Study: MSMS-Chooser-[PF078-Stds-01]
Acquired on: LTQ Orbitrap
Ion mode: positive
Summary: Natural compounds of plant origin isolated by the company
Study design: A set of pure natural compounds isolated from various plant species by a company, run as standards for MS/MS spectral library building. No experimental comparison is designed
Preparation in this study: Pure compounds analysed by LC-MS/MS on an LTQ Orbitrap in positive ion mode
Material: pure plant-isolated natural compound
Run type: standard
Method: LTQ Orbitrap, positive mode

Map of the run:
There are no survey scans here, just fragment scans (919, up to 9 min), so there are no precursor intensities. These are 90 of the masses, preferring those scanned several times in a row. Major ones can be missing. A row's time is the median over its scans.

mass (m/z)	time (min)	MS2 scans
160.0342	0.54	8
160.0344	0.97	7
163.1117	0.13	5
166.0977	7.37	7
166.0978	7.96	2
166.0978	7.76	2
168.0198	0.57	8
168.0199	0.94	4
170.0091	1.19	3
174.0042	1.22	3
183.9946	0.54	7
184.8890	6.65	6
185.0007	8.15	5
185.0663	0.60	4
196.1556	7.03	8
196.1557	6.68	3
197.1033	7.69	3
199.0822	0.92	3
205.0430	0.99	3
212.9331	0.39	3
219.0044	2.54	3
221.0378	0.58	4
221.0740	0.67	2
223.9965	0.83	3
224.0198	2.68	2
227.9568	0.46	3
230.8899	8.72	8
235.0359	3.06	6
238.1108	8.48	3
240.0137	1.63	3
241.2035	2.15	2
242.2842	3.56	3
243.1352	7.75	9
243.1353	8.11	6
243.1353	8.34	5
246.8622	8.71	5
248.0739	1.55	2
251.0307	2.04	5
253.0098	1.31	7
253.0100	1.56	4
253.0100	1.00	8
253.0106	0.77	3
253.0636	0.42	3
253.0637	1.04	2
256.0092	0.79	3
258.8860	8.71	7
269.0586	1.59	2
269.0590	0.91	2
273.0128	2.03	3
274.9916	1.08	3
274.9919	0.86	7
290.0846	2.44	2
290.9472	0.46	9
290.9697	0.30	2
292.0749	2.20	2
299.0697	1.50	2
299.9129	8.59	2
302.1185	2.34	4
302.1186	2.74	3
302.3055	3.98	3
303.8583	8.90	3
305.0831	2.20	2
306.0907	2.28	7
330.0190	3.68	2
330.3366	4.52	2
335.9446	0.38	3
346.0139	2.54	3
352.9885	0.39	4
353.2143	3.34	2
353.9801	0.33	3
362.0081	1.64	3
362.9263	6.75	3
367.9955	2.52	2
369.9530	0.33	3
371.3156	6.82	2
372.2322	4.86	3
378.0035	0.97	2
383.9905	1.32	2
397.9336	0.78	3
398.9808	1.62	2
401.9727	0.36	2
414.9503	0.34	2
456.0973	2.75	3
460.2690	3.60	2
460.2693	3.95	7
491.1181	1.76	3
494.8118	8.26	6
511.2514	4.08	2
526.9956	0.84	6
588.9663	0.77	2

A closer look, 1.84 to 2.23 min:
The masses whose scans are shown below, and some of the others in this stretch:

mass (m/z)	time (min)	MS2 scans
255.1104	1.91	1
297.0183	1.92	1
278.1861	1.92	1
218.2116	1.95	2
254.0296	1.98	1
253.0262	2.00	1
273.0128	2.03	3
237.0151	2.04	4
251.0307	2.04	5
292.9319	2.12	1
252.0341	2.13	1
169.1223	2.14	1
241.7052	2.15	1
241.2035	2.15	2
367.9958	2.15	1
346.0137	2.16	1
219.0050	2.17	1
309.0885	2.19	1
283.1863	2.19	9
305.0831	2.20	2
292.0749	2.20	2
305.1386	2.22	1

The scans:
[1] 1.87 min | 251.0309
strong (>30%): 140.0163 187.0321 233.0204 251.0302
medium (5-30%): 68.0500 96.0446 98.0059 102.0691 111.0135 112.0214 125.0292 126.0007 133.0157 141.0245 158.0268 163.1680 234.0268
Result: Ion C11H11N2OS2+, likely [M+H]+ of C11H10N2OS2; structure open.
Peak assignments:
- 68.0500: C4H6N+
- 96.0446: C5H6NO+
- 98.0059: C4H4NS+
- 111.0135: C5H5NS+•
- 112.0214: C5H6NS+
- 125.0292: C6H7NS+•
- 126.0007: C5H4NOS+
- 140.0163: C6H6NOS+
- 141.0245: C6H7NOS+•
- 187.0321: C10H7N2S+
- 233.0204: C11H9N2S2+
- 234.0268: C11H10N2S2+•
- 251.0302: precursor
Possible structures for C11H10N2OS2 [M+H]+ (probability):
- 3-methoxy-2-(pyridin-2-yldisulfanyl)pyridine, COc1cccnc1SSc1ccccn1 (34%)
- 4-methoxy-2-(pyridin-2-yldisulfanyl)pyridine, COc1ccnc(SSc2ccccn2)c1 (16%)
- 2-methylsulfinyl-4,9-dihydro-[1,3]thiazino[6,5-b]indole, C[S+]([O-])C1=NCc2c([nH]c3ccccc23)S1 (13%)
- 5-methoxy-2-(pyridin-2-yldisulfanyl)pyridine, COc1ccc(SSc2ccccn2)nc1 (11%)
- not listed (26%)

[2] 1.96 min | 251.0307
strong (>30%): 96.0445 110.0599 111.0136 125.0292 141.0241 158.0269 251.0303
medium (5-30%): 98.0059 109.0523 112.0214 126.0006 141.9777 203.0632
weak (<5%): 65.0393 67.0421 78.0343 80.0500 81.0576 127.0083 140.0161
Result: Ion C11H11N2OS2+, likely [M+H]+ of C11H10N2OS2; structure open. Likely class: Pyridines and derivatives.
Peak assignments:
- 78.0343: C5H4N+
- 96.0445: C5H6NO+
- 98.0059: C4H4NS+
- 109.0523: C6H7NO+•
- 110.0599: C6H8NO+
- 111.0136: C5H5NS+•
- 112.0214: C5H6NS+
- 125.0292: C6H7NS+•
- 126.0006: C5H4NOS+
- 140.0161: C6H6NOS+
- 141.0241: C6H7NOS+•
- 141.9777: C5H4NS2+
- 203.0632: C11H11N2S+
- 251.0303: precursor

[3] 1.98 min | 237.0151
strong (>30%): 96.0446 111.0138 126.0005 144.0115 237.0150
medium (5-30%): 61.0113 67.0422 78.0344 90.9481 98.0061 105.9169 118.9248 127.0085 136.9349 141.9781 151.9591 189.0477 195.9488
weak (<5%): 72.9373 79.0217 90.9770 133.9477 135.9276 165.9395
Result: Ion C10H9N2OS2+, likely [M+H]+ of C10H8N2OS2; structure open.
Peak assignments:
- 61.0113: C2H5S+
- 78.0344: C5H4N+
- 96.0446: C5H6NO+
- 98.0061: C4H4NS+
- 111.0138: C5H5NS+•
- 126.0005: C5H4NOS+
- 127.0085: C5H5NOS+•
- 141.9781: C5H4NS2+
- 189.0477: C10H9N2S+
- 237.0150: precursor
Possible structures for C10H8N2OS2 [M+H]+ (probability):
- 1-oxido-2-(pyridin-2-yldisulfanyl)pyridin-1-ium, [O-][n+]1ccccc1SSc1ccccn1 (9%)
- 2-pyridin-2-ylsulfinylsulfanylpyridine, [O-][S+](Sc1ccccn1)c1ccccn1 (4%)
- not listed (87%)

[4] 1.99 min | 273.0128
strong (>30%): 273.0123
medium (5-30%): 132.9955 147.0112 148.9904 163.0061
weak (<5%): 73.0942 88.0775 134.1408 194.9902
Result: Comes out with scan 1, and the two masses fit one molecule, C11H10N2OS2, as [M+H]+ there and [M+Na]+ here. The ion is then C11H10N2NaOS2+.
Peak assignments:
- 132.9955: C5H4NNaS+•
- 147.0112: C6H6NNaS+•
- 148.9904: C5H4NNaOS+•
- 163.0061: C6H6NNaOS+•
- 194.9902: C7H8NaOS2+
- 273.0123: precursor

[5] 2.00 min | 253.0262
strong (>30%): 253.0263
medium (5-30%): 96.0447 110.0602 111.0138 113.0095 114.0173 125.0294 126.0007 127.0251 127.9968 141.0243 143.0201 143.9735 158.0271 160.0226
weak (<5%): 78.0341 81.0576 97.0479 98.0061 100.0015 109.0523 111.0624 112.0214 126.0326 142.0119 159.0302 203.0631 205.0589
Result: Low-mass fragments fit 96.0447 C5H6NO+, 78.0341 C5H4N+.

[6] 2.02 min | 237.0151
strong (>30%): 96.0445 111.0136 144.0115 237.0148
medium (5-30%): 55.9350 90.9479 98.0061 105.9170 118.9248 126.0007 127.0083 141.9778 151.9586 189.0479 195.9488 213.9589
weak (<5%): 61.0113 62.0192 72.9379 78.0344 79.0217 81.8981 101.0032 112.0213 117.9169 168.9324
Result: Ion C10H9N2OS2+, likely [M+H]+ of C10H8N2OS2; structure open.
Peak assignments:
- 61.0113: C2H5S+
- 78.0344: C5H4N+
- 96.0445: C5H6NO+
- 98.0061: C4H4NS+
- 111.0136: C5H5NS+•
- 126.0007: C5H4NOS+
- 127.0083: C5H5NOS+•
- 141.9778: C5H4NS2+
- 189.0479: C10H9N2S+
- 237.0148: precursor
Possible structures for C10H8N2OS2 [M+H]+ (probability):
- 1-oxido-2-(pyridin-2-yldisulfanyl)pyridin-1-ium, [O-][n+]1ccccc1SSc1ccccn1 (9%)
- 2-pyridin-2-ylsulfinylsulfanylpyridine, [O-][S+](Sc1ccccn1)c1ccccn1 (4%)
- not listed (87%)

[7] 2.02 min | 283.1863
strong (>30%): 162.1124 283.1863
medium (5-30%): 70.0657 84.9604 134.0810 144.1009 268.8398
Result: [M+H]+ of C11H26N2O6, probably Bis-tris propane, OCC(CO)(CO)NCCCNC(CO)(CO)CO. Likely class: Organonitrogen compounds.
Peak assignments:
- 70.0657: C4H8N+
- 134.0810: C5H12NO3+
- 144.1009: C7H14NO2+
- 162.1124: C7H16NO3+
- 283.1863: precursor
Possible structures for C11H26N2O6 [M+H]+ (probability):
- Bis-tris propane, OCC(CO)(CO)NCCCNC(CO)(CO)CO (72%)
- not listed (28%)

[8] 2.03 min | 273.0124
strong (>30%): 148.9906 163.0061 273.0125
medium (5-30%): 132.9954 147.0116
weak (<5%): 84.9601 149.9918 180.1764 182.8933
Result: Comes out with scan 1, and the two masses fit one molecule, C11H10N2OS2, as [M+H]+ there and [M+Na]+ here. That would make the ion C11H10N2NaOS2+.
Peak assignments:
- 132.9954: C5H4NNaS+•
- 147.0116: C6H6NNaS+•
- 148.9906: C5H4NNaOS+•
- 163.0061: C6H6NNaOS+•
- 273.0125: precursor

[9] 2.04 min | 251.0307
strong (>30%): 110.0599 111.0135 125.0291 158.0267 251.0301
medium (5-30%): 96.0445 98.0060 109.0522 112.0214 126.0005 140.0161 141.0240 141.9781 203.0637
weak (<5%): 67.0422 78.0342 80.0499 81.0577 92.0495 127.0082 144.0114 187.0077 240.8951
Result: Ion C11H11N2OS2+, likely [M+H]+ of C11H10N2OS2; structure open. Likely class: Pyridines and derivatives.
Peak assignments:
- 78.0342: C5H4N+
- 92.0495: C6H6N+
- 96.0445: C5H6NO+
- 98.0060: C4H4NS+
- 109.0522: C6H7NO+•
- 110.0599: C6H8NO+
- 111.0135: C5H5NS+•
- 112.0214: C5H6NS+
- 125.0291: C6H7NS+•
- 126.0005: C5H4NOS+
- 140.0161: C6H6NOS+
- 141.0240: C6H7NOS+•
- 141.9781: C5H4NS2+
- 203.0637: C11H11N2S+
- 251.0301: precursor

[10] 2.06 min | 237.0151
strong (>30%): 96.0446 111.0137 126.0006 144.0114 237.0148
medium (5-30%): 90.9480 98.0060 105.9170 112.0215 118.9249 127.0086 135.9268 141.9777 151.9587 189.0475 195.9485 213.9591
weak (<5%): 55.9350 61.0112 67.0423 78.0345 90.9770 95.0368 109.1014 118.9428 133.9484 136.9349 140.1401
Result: Ion C10H9N2OS2+, likely [M+H]+ of C10H8N2OS2; structure open.
Peak assignments:
- 96.0446: C5H6NO+
- 98.0060: C4H4NS+
- 111.0137: C5H5NS+•
- 112.0215: C5H6NS+
- 126.0006: C5H4NOS+
- 127.0086: C5H5NOS+•
- 141.9777: C5H4NS2+
- 189.0475: C10H9N2S+
- 237.0148: precursor
Possible structures for C10H8N2OS2 [M+H]+ (probability):
- 1-oxido-2-(pyridin-2-yldisulfanyl)pyridin-1-ium, [O-][n+]1ccccc1SSc1ccccn1 (9%)
- 2-pyridin-2-ylsulfinylsulfanylpyridine, [O-][S+](Sc1ccccn1)c1ccccn1 (4%)
- not listed (87%)

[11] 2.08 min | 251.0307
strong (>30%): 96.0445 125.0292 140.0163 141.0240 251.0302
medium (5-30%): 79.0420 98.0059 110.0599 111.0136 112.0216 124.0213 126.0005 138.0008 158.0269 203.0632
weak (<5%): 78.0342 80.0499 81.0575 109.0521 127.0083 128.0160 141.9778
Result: Ion C11H11N2OS2+, likely [M+H]+ of C11H10N2OS2; structure open. Likely class: Pyridines and derivatives.
Peak assignments:
- 78.0342: C5H4N+
- 79.0420: C5H5N+•
- 80.0499: C5H6N+
- 96.0445: C5H6NO+
- 98.0059: C4H4NS+
- 110.0599: C6H8NO+
- 111.0136: C5H5NS+•
- 112.0216: C5H6NS+
- 124.0213: C6H6NS+
- 125.0292: C6H7NS+•
- 126.0005: C5H4NOS+
- 138.0008: C6H4NOS+
- 140.0163: C6H6NOS+
- 141.0240: C6H7NOS+•
- 141.9778: C5H4NS2+
- 203.0632: C11H11N2S+
- 251.0302: precursor

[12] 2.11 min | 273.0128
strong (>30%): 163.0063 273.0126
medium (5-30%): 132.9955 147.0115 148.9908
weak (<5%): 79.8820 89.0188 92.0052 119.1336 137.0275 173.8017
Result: This mass peaks at the same time as that of scan 1, and the two masses fit one molecule, C11H10N2OS2, as [M+H]+ there and [M+Na]+ here. The ion is then C11H10N2NaOS2+.
Peak assignments:
- 132.9955: C5H4NNaS+•
- 147.0115: C6H6NNaS+•
- 148.9908: C5H4NNaOS+•
- 163.0063: C6H6NNaOS+•
- 273.0126: precursor

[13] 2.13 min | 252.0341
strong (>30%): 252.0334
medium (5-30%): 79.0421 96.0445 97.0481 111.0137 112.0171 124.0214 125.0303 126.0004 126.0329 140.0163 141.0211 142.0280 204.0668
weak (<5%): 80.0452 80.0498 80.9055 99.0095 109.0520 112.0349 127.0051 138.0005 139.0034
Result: Ion C11H11N2OS2+, likely [M+H]+ of C11H10N2OS2; structure open. The selected precursor is its M+1 isotope peak.

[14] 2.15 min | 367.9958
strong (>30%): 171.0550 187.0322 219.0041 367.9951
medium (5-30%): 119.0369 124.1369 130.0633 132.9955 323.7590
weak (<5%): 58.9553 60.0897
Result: Ion formula probably C15H11N3NaOS3+.
Peak assignments:
- 171.0550: C10H7N2O+
- 187.0322: C10H7N2S+
- 219.0041: C10H7N2S2+
- 367.9951: precursor
Possible structures for C15H11N3OS3 [M+Na]+ (probability):
- O=C(NC(=S)Nc1nc(-c2ccccc2)cs1)c1cccs1 (46%)
- not listed (54%)

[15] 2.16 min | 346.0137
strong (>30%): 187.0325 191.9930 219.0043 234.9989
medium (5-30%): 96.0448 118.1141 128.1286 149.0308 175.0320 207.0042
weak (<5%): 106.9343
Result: [M+H]+ of C15H11N3OS3, probably O=C(NC(=S)Nc1nc(-c2ccccc2)cs1)c1cccs1.
Peak assignments:
- 96.0448: C5H6NO+
- 175.0320: C9H7N2S+
- 187.0325: C10H7N2S+
- 191.9930: C9H6NS2+
- 207.0042: C9H7N2S2+
- 219.0043: C10H7N2S2+
- 234.9989: C10H7N2OS2+
Possible structures for C15H11N3OS3 [M+H]+ (probability):
- O=C(NC(=S)Nc1nc(-c2ccccc2)cs1)c1cccs1 (70%)
- not listed (30%)

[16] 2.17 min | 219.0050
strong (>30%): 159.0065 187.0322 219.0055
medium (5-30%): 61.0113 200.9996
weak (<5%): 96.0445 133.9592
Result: Ion formula probably C10H7N2S2+. This ion alone may not settle the call.

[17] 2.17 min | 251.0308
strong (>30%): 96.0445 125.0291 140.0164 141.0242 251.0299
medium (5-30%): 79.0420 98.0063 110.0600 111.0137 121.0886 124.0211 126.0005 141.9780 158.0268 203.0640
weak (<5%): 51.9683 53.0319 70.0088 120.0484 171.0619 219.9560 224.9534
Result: Ion C11H11N2OS2+, likely [M+H]+ of C11H10N2OS2; structure open. Likely class: Pyridines and derivatives.
Peak assignments:
- 79.0420: C5H5N+•
- 96.0445: C5H6NO+
- 98.0063: C4H4NS+
- 110.0600: C6H8NO+
- 111.0137: C5H5NS+•
- 124.0211: C6H6NS+
- 125.0291: C6H7NS+•
- 126.0005: C5H4NOS+
- 140.0164: C6H6NOS+
- 141.0242: C6H7NOS+•
- 141.9780: C5H4NS2+
- 203.0640: C11H11N2S+
- 251.0299: precursor

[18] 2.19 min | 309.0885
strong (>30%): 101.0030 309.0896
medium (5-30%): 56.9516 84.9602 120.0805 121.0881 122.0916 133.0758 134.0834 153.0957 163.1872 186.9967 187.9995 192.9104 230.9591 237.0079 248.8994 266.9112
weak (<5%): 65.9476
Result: Low-mass fragments fit 133.0758 C8H9N2+, 120.0805 C8H10N+. Possible markers: 120.0805 (phenylalanine immonium).

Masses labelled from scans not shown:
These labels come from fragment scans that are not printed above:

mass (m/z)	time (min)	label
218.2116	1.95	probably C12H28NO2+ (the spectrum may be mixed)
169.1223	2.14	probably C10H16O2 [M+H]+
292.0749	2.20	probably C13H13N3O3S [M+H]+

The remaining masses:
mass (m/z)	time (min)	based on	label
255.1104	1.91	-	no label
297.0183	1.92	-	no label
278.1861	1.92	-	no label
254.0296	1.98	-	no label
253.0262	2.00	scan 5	no label
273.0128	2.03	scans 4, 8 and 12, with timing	probably [M+Na]+ of the molecule that gives 251.0307 (C11H10N2OS2)
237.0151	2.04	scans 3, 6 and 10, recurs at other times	probably C10H8N2OS2 [M+H]+ (perhaps background, or a peak's tail)
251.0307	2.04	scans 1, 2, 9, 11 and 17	probably C11H10N2OS2 [M+H]+
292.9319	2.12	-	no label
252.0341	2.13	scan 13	perhaps an isotope peak of C11H11N2OS2+
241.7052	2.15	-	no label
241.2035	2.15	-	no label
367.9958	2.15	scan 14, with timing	probably [M+Na]+ of the molecule that gives 346.0137 (likely O=C(NC(=S)Nc1nc(-c2ccccc2)cs1)c1cccs1)
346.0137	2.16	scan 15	likely O=C(NC(=S)Nc1nc(-c2ccccc2)cs1)c1cccs1, C15H11N3OS3 [M+H]+
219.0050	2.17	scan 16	tentatively C10H7N2S2+
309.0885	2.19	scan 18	no label
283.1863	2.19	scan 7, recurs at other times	likely Bis-tris propane, C11H26N2O6 [M+H]+, usually a lab contaminant (perhaps background, or a peak's tail)
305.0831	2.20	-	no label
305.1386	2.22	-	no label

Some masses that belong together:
- At 2.04 min, 2 masses probably come from one molecule, C11H10N2OS2: 251.0307 [M+H]+ and 273.0128 [M+Na]+.
- At 2.16 min, 2 masses probably come from one molecule, likely O=C(NC(=S)Nc1nc(-c2ccccc2)cs1)c1cccs1 (C15H11N3OS3): 346.0137 [M+H]+ and 367.9958 [M+Na]+.